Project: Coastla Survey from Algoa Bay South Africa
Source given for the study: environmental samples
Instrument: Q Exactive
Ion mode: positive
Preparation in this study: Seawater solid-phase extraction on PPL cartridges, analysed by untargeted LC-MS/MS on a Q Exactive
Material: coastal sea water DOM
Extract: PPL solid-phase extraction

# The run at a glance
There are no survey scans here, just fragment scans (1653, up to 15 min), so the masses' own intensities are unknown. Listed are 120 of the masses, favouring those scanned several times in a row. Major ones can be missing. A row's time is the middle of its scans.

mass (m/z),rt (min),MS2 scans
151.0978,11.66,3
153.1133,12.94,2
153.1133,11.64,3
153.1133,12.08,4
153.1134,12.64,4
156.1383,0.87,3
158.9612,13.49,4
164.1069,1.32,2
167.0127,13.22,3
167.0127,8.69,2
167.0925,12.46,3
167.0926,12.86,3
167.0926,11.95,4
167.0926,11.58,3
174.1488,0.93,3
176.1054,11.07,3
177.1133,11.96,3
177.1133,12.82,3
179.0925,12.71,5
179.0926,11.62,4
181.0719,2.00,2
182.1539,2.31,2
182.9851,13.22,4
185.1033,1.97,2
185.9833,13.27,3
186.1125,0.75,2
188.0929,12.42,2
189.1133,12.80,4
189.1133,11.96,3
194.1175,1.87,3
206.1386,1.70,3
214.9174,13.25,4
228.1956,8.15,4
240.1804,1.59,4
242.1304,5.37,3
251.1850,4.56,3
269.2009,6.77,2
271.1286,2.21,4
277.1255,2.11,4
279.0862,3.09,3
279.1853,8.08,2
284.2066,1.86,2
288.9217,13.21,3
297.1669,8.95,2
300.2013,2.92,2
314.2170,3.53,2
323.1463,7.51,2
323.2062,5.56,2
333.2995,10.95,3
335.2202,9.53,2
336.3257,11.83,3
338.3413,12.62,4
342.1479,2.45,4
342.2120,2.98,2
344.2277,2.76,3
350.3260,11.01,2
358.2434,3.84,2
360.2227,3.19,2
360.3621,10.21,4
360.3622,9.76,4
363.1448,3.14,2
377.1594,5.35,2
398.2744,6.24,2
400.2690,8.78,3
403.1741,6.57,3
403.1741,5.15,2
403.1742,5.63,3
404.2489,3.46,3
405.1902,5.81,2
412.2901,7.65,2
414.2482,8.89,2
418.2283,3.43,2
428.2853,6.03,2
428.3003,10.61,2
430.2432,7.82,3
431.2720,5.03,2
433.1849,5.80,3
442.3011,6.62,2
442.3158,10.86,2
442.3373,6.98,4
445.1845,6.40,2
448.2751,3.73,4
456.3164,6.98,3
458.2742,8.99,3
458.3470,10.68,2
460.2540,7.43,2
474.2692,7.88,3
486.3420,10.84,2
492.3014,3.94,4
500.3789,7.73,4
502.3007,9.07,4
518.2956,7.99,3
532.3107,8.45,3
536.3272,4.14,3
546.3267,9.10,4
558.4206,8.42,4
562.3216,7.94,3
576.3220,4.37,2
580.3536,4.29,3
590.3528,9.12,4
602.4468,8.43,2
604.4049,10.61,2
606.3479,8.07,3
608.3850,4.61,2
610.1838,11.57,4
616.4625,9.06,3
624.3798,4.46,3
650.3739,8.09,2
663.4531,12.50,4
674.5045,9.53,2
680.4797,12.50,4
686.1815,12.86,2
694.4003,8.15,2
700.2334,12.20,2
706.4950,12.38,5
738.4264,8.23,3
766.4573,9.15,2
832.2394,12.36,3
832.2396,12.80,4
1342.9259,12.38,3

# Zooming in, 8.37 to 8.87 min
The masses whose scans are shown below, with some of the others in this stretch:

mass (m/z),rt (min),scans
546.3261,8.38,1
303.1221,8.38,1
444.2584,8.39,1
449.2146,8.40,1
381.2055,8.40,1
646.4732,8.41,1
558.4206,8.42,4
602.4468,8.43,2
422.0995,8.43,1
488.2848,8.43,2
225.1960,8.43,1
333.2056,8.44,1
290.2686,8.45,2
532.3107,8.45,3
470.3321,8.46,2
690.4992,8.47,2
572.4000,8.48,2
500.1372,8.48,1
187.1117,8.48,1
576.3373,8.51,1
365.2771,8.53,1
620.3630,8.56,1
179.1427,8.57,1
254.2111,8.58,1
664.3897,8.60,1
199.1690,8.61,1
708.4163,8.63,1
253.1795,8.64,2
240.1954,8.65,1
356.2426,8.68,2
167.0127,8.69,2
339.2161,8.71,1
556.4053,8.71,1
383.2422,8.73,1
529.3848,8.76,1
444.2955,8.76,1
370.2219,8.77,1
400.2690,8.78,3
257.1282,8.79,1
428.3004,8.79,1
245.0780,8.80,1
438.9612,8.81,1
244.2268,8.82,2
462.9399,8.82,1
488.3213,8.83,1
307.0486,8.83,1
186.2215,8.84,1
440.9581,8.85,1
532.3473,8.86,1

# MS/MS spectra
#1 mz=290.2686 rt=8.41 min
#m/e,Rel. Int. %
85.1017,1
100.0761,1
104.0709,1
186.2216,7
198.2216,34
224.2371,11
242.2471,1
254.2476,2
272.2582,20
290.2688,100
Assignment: Assigned ions: 272.2582 C16H34NO2+, 224.2371 C15H30N+, 198.2216 C13H28N+, 186.2216 C12H28N+. Tentatively 2-(dodecylamino)-2-(hydroxymethyl)propane-1,3-diol, CCCCCCCCCCCCNC(CO)(CO)CO or a related isomer (C16H35NO3, [M+H]+). Confidence 0.66. Class: Organonitrogen compounds.

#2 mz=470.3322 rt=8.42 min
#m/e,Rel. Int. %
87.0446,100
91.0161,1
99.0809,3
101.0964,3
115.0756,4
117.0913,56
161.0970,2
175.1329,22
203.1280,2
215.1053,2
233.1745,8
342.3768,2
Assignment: Assigned product ions: 233.1745 C12H25O4+, 175.1329 C9H19O3+, 117.0913 C6H13O2+, 87.0446 C4H7O2+. Ion C22H48NO9+, likely [M+NH4]+ of C22H44O9; structure open. Confidence 0.97.

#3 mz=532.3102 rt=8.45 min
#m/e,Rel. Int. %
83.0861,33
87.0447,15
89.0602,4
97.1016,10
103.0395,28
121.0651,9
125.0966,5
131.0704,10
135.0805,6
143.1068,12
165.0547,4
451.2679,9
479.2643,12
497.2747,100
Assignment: Fragment formulas: 497.2747 C26H41O9+, 479.2643 C26H39O8+, 143.1068 C8H15O2+, 103.0395 C4H7O3+, 87.0447 C4H7O2+, 83.0861 C6H11+. Ion C26H46NO10+, likely [M+NH4]+ of C26H42O10; structure open. Confidence 0.95.

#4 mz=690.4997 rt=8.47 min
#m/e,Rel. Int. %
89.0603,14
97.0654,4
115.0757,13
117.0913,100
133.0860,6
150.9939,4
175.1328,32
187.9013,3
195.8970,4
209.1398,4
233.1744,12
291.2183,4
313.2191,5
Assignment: Ion C33H72NO13+, likely [M+NH4]+ of C33H68O13; structure open. This scan alone may not settle the call. Confidence 0.83.

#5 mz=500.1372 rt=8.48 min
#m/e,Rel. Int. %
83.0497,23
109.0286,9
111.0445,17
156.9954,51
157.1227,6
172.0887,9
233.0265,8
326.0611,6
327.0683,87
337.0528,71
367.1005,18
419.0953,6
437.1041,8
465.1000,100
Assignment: Ranked ion formulas (unconfirmed): C25H26NO8S+ 0.46. Small ions: 157.1227 C9H17O2+, 111.0445 C6H7O2+, 109.0286 C6H5O2+, 83.0497 C5H7O+.

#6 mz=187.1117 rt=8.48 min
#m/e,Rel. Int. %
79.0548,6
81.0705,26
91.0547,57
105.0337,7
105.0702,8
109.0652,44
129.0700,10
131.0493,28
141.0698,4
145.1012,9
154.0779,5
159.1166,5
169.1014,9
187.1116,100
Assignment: Fragment formulas: 109.0652 C7H9O+, 91.0547 C7H7+. Composition C13H15O+; not identified further. Confidence 0.99.

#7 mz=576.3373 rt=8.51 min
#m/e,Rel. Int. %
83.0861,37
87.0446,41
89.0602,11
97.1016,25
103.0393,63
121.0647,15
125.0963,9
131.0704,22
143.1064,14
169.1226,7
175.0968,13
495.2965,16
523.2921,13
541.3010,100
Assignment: Peaks explained: 541.3010 C28H45O10+, 131.0704 C6H11O3+, 103.0393 C4H7O3+, 97.1016 C7H13+, 87.0446 C4H7O2+, 83.0861 C6H11+. Ion C28H50NO11+, likely [M+NH4]+ of C28H46O11; structure open. Confidence 0.99.

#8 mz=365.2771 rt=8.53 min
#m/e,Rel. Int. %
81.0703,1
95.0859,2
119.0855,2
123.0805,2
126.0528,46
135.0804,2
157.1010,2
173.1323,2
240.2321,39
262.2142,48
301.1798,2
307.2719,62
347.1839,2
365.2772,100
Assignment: [M+Na]+ of C19H38N2O3: Lauramidopropyl betaine, CCCCCCCCCCCC(=O)NCCC[N+](C)(C)CC(=O)[O-], or an isomer much like it. Confidence 0.94. Class: Carboxylic acids and derivatives.

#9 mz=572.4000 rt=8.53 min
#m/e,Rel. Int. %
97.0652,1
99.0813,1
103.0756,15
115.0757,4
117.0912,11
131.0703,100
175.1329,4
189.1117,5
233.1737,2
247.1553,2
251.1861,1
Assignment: Fragment formulas: 189.1117 C9H17O4+, 131.0703 C6H11O3+, 117.0912 C6H13O2+, 103.0756 C5H11O2+. Ion C27H58NO11+, likely [M+NH4]+ of C27H54O11; structure open. Confidence 0.99. Class: Organooxygen compounds.
Possible structures for C27H54O11 [M+NH4]+ (probability): CC(O)COC(C)COC(C)COC(C)COC(C)COC(C)COC(C)COC(C)COC(C)C(=O)O (in silico), p=21%; CC(O)COC(C)COC(C)COC(C)C(=O)OC(C)COC(C)COC(C)COC(C)COC(C)CO, p=6%; CC(O)COC(C)COC(C)COC(C)COC(C)COC(C)COC(C)COC(C)COCCC(=O)O, p=4%; other, p=69%

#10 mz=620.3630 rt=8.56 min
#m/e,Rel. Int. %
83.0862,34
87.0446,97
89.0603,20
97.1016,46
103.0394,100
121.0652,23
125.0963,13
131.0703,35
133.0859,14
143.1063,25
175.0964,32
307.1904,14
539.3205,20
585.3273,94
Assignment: Assigned product ions: 585.3273 C30H49O11+, 103.0394 C4H7O3+, 87.0446 C4H7O2+. Ion C30H54NO12+, likely [M+NH4]+ of C30H50O12; structure open. Confidence 0.99.

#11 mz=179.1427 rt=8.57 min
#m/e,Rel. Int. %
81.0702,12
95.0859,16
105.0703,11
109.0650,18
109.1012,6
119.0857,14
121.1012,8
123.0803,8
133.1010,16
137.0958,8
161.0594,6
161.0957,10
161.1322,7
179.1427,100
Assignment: Assigned product ions: 133.1010 C10H13+, 109.0650 C7H9O+. Composition C12H19O+; not identified further. Confidence 1.00.

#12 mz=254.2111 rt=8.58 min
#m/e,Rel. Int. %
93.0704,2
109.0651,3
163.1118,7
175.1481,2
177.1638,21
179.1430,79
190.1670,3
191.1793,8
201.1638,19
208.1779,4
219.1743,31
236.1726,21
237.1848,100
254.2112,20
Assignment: Assigned product ions: 237.1848 C15H25O2+, 219.1743 C15H23O+, 179.1430 C12H19O+, 177.1638 C13H21+. Composition C15H28NO2+; not identified further. Confidence 1.00.

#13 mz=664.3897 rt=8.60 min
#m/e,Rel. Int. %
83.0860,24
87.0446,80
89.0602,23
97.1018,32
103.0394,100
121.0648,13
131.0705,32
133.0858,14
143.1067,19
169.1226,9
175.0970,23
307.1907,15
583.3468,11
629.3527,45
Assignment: Fragment formulas: 103.0394 C4H7O3+, 87.0446 C4H7O2+. Ion C32H58NO13+, likely [M+NH4]+ of C32H54O13; structure open. Confidence 0.98.

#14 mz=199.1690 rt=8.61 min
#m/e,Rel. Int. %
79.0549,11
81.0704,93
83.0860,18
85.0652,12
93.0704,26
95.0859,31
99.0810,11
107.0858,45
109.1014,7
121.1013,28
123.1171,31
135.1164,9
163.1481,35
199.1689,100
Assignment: Peaks explained: 107.0858 C8H11+, 81.0704 C6H9+. Composition C12H23O2+; not identified further. Confidence 1.00.

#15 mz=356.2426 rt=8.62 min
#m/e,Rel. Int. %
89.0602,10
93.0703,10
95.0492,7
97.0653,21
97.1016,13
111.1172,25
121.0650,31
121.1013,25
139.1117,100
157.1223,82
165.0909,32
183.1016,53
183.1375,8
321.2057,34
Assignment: Assigned ions: 321.2057 C19H29O4+, 183.1016 C10H15O3+, 165.0909 C10H13O2+, 157.1223 C9H17O2+, 139.1117 C9H15O+, 121.0650 C8H9O+. Ion C19H34NO5+, likely [M+NH4]+ of C19H30O5; structure open. Confidence 0.94. Class: Organooxygen compounds.

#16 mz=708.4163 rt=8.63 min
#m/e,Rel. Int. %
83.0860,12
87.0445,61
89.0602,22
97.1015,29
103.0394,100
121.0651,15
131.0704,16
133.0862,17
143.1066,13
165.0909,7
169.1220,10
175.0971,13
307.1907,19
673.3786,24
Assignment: Small ions: 133.0862 C6H13O3+, 103.0394 C4H7O3+, 97.1015 C7H13+, 89.0602 C4H9O2+, 87.0445 C4H7O2+. Commonly read as 133.0862 (polyethylene glycol unit), 89.0602 (polyethylene glycol unit), though other structures fit.

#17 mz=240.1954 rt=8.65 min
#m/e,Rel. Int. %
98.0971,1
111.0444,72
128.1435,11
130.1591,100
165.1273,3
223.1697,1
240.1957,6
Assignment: Assigned ions: 130.1591 C8H20N+, 128.1435 C8H18N+, 111.0444 C6H7O2+. Ion C14H26NO2+, likely [M+H]+ of C14H25NO2; structure open. Confidence 0.92.
Possible structures for C14H25NO2 [M+H]+ (probability): [5-[(octylamino)methyl]furan-2-yl]methanol, CCCCCCCCNCc1ccc(CO)o1, p=45%; [5-[(dibutylamino)methyl]furan-2-yl]methanol, CCCCN(CCCC)Cc1ccc(CO)o1, p=24%; [5-[[bis(2-methylpropyl)amino]methyl]furan-2-yl]methanol, CC(C)CN(Cc1ccc(CO)o1)CC(C)C, p=4%; other, p=27%

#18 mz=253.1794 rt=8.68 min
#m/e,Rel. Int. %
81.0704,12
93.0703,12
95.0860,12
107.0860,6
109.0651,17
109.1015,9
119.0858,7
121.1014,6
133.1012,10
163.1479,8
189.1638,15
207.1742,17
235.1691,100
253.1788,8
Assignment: Assigned product ions: 235.1691 C15H23O2+, 207.1742 C14H23O+, 189.1638 C14H21+, 109.0651 C7H9O+. Composition C15H25O3+; not identified further. Confidence 1.00.

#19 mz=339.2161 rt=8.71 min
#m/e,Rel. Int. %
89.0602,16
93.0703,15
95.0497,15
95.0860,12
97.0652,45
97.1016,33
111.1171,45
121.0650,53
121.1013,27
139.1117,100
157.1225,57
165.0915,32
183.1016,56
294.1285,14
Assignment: Appears at about the same time as scan 15, and together they fit one molecule, C19H30O5, as [M+NH4]+ there and [M+H]+ here. The ion is then C19H31O5+.

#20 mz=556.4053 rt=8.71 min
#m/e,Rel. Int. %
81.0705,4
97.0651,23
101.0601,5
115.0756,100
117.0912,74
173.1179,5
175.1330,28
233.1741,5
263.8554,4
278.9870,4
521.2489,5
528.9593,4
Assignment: Fragments: 175.1330 C9H19O3+, 173.1179 C9H17O3+, 117.0912 C6H13O2+, 115.0756 C6H11O2+, 101.0601 C5H9O2+, 97.0651 C6H9O+. Ion C27H58NO10+, likely [M+NH4]+ of C27H54O10; structure open. Confidence 0.96.

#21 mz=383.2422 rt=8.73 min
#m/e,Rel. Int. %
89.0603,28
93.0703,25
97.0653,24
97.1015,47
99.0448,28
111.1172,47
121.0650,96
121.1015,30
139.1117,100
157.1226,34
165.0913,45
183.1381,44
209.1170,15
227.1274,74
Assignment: Fragment formulas: 227.1274 C12H19O4+, 139.1117 C9H15O+, 121.0650 C8H9O+. Ion C21H35O6+, likely [M+H]+ of C21H34O6; structure open. Confidence 0.97.

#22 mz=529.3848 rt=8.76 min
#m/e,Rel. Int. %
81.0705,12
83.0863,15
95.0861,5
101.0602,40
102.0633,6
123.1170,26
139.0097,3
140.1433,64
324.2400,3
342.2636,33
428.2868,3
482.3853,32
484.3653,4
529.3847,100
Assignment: Fragments: 342.2636 C19H36NO4+, 140.1433 C9H18N+, 123.1170 C9H15+, 101.0602 C5H9O2+. Best ion formula, uncertain: C28H53N2O7+. Confidence 0.58.

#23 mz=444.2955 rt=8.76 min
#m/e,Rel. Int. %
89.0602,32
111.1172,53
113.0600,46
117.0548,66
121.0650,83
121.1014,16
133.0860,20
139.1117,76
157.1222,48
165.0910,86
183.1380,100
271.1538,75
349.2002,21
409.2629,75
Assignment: Fragment formulas: 183.1380 C11H19O2+, 165.0910 C10H13O2+, 121.0650 C8H9O+. Ion C23H42NO7+, likely [M+NH4]+ of C23H38O7; structure open. Confidence 0.97.

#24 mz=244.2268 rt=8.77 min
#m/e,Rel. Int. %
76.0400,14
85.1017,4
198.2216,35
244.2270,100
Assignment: Tentatively 2-(dodecylamino)acetic acid, CCCCCCCCCCCCNCC(=O)O or a related isomer (C14H29NO2, [M+H]+). Confidence 0.63. Class: Carboxylic acids and derivatives.

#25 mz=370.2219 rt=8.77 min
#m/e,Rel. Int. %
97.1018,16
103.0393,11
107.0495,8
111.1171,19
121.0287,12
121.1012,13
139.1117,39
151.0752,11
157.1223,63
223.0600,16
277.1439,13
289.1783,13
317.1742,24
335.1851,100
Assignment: Peaks explained: 335.1851 C19H27O5+, 157.1223 C9H17O2+, 139.1117 C9H15O+, 111.1171 C8H15+. Ion C19H32NO6+, likely [M+NH4]+ of C19H28O6; structure open. Confidence 0.97.

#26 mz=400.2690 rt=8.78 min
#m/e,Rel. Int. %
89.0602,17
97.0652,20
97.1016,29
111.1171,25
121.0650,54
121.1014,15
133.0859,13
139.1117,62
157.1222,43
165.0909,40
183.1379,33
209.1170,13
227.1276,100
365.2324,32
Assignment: Appears at about the same time as scan 21, and together they fit one molecule, C21H34O6, as [M+H]+ there and [M+NH4]+ here. So this ion is probably C21H38NO6+.

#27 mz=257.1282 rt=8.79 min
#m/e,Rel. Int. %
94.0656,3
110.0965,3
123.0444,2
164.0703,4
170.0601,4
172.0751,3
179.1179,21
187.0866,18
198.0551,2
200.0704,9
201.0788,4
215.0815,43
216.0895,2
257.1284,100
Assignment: The precursor loses C3H6 (propene) to 215.0815. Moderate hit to IPPD-Q, CC(C)NC1=CC(=O)C(Nc2ccccc2)=CC1=O; C15H16N2O2 as [M+H]+. The formula is firmer than the structure.

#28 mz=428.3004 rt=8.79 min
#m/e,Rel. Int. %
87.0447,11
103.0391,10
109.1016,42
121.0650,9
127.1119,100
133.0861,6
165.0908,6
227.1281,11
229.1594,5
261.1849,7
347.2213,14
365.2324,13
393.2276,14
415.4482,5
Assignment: Fragments: 365.2324 C21H33O5+, 127.1119 C8H15O+, 109.1016 C8H13+. Composition C23H42NO6+; not identified further. Confidence 0.99.

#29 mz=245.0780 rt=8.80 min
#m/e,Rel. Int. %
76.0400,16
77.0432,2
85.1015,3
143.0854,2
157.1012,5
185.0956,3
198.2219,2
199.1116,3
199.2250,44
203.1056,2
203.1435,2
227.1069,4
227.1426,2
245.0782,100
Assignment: Best ion formula, uncertain: C12H14NaO4+. This scan alone may not settle the call.

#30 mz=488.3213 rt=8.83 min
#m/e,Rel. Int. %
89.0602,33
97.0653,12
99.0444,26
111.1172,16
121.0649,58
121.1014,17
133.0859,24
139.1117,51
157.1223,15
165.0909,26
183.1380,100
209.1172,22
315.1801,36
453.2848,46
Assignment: Fragment formulas: 453.2848 C25H41O7+, 315.1801 C16H27O6+, 183.1380 C11H19O2+, 139.1117 C9H15O+, 121.0649 C8H9O+, 89.0602 C4H9O2+. Ion C25H46NO8+, likely [M+NH4]+ of C25H42O8; structure open. Confidence 0.99.

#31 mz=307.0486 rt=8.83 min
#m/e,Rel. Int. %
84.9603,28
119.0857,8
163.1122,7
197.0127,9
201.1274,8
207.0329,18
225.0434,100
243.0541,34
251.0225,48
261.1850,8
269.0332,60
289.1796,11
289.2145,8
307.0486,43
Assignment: Likely metal adduct ion. Confidence 0.87.

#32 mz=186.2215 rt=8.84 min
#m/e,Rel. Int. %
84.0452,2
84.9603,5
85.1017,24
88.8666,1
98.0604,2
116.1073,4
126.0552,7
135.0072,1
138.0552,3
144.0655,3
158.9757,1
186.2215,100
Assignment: Composition C12H28N+; not identified further. Confidence 0.99.

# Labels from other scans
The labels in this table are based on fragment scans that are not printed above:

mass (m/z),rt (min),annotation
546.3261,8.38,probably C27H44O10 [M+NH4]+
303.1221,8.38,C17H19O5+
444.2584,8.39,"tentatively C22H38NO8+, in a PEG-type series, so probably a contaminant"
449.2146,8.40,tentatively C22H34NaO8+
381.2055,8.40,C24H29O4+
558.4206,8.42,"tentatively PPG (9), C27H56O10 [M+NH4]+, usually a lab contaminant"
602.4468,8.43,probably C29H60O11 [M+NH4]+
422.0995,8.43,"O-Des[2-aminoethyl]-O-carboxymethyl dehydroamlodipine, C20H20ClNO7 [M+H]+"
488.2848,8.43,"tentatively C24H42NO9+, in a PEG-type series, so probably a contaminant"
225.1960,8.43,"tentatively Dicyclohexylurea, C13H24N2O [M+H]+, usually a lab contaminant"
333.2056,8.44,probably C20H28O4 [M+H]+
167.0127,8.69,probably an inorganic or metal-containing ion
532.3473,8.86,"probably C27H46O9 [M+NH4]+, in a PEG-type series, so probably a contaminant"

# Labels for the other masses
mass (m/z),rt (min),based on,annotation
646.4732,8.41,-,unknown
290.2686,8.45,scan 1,"tentatively 2-(dodecylamino)-2-(hydroxymethyl)propane-1,3-diol or an isomer, C16H35NO3 [M+H]+, usually a lab contaminant"
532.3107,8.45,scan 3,"probably C26H42O10 [M+NH4]+, in a PEG-type series, so probably a contaminant"
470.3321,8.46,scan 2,probably C22H44O9 [M+NH4]+
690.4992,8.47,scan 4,probably C33H68O13 [M+NH4]+
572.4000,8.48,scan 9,probably C27H54O11 [M+NH4]+
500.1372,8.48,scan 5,unknown
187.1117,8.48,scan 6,C13H15O+
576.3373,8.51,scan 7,"probably C28H46O11 [M+NH4]+, in a PEG-type series, so probably a contaminant"
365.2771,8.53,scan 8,"Lauramidopropyl betaine or an isomer, C19H38N2O3 [M+Na]+, usually a lab contaminant"
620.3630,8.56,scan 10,"probably C30H50O12 [M+NH4]+, in a PEG-type series, so probably a contaminant"
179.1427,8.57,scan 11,C12H19O+
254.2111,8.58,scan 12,C15H28NO2+
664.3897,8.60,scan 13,"probably C32H54O13 [M+NH4]+, in a PEG-type series, so probably a contaminant"
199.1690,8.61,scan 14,C12H23O2+
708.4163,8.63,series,"probably a PEG-type polymer or detergent, in a series with steps of C2H4O"
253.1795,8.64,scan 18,C15H25O3+
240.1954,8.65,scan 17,probably C14H25NO2 [M+H]+
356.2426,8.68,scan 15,"probably C19H30O5 [M+NH4]+, in a PEG-type series, so probably a contaminant"
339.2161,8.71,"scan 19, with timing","probably [M+H]+ of the molecule that gives 356.2426 (C19H30O5), in a PEG-type series, so probably a contaminant"
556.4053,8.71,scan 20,probably C27H54O10 [M+NH4]+
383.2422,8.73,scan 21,probably C21H34O6 [M+H]+
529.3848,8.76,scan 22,tentatively C28H53N2O7+
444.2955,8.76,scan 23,"probably C23H38O7 [M+NH4]+, in a PEG-type series, so probably a contaminant"
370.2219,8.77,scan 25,"probably C19H28O6 [M+NH4]+, in a PEG-type series, so probably a contaminant"
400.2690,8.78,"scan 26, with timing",probably [M+NH4]+ of the molecule that gives 383.2422 (C21H34O6)
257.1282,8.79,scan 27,"tentatively IPPD-Q or an isomer, C15H16N2O2 [M+H]+, usually a lab contaminant"
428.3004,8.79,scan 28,C23H42NO6+
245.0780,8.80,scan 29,tentatively C12H14NaO4+
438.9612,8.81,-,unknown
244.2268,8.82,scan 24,"tentatively 2-(dodecylamino)acetic acid or an isomer, C14H29NO2 [M+H]+, usually a lab contaminant"
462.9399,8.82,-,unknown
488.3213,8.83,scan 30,"probably C25H42O8 [M+NH4]+, in a PEG-type series, so probably a contaminant"
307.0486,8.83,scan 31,probably a metal adduct ion
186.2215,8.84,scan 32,C12H28N+
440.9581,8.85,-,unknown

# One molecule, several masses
- At 8.68 min, 2 masses probably come from one molecule, C19H30O5, in a PEG-type series, so probably a contaminant: 356.2426 [M+NH4]+ and 339.2161 [M+H]+.
- At 8.73 min, 2 masses probably come from one molecule, C21H34O6: 383.2422 [M+H]+ and 400.2690 [M+NH4]+.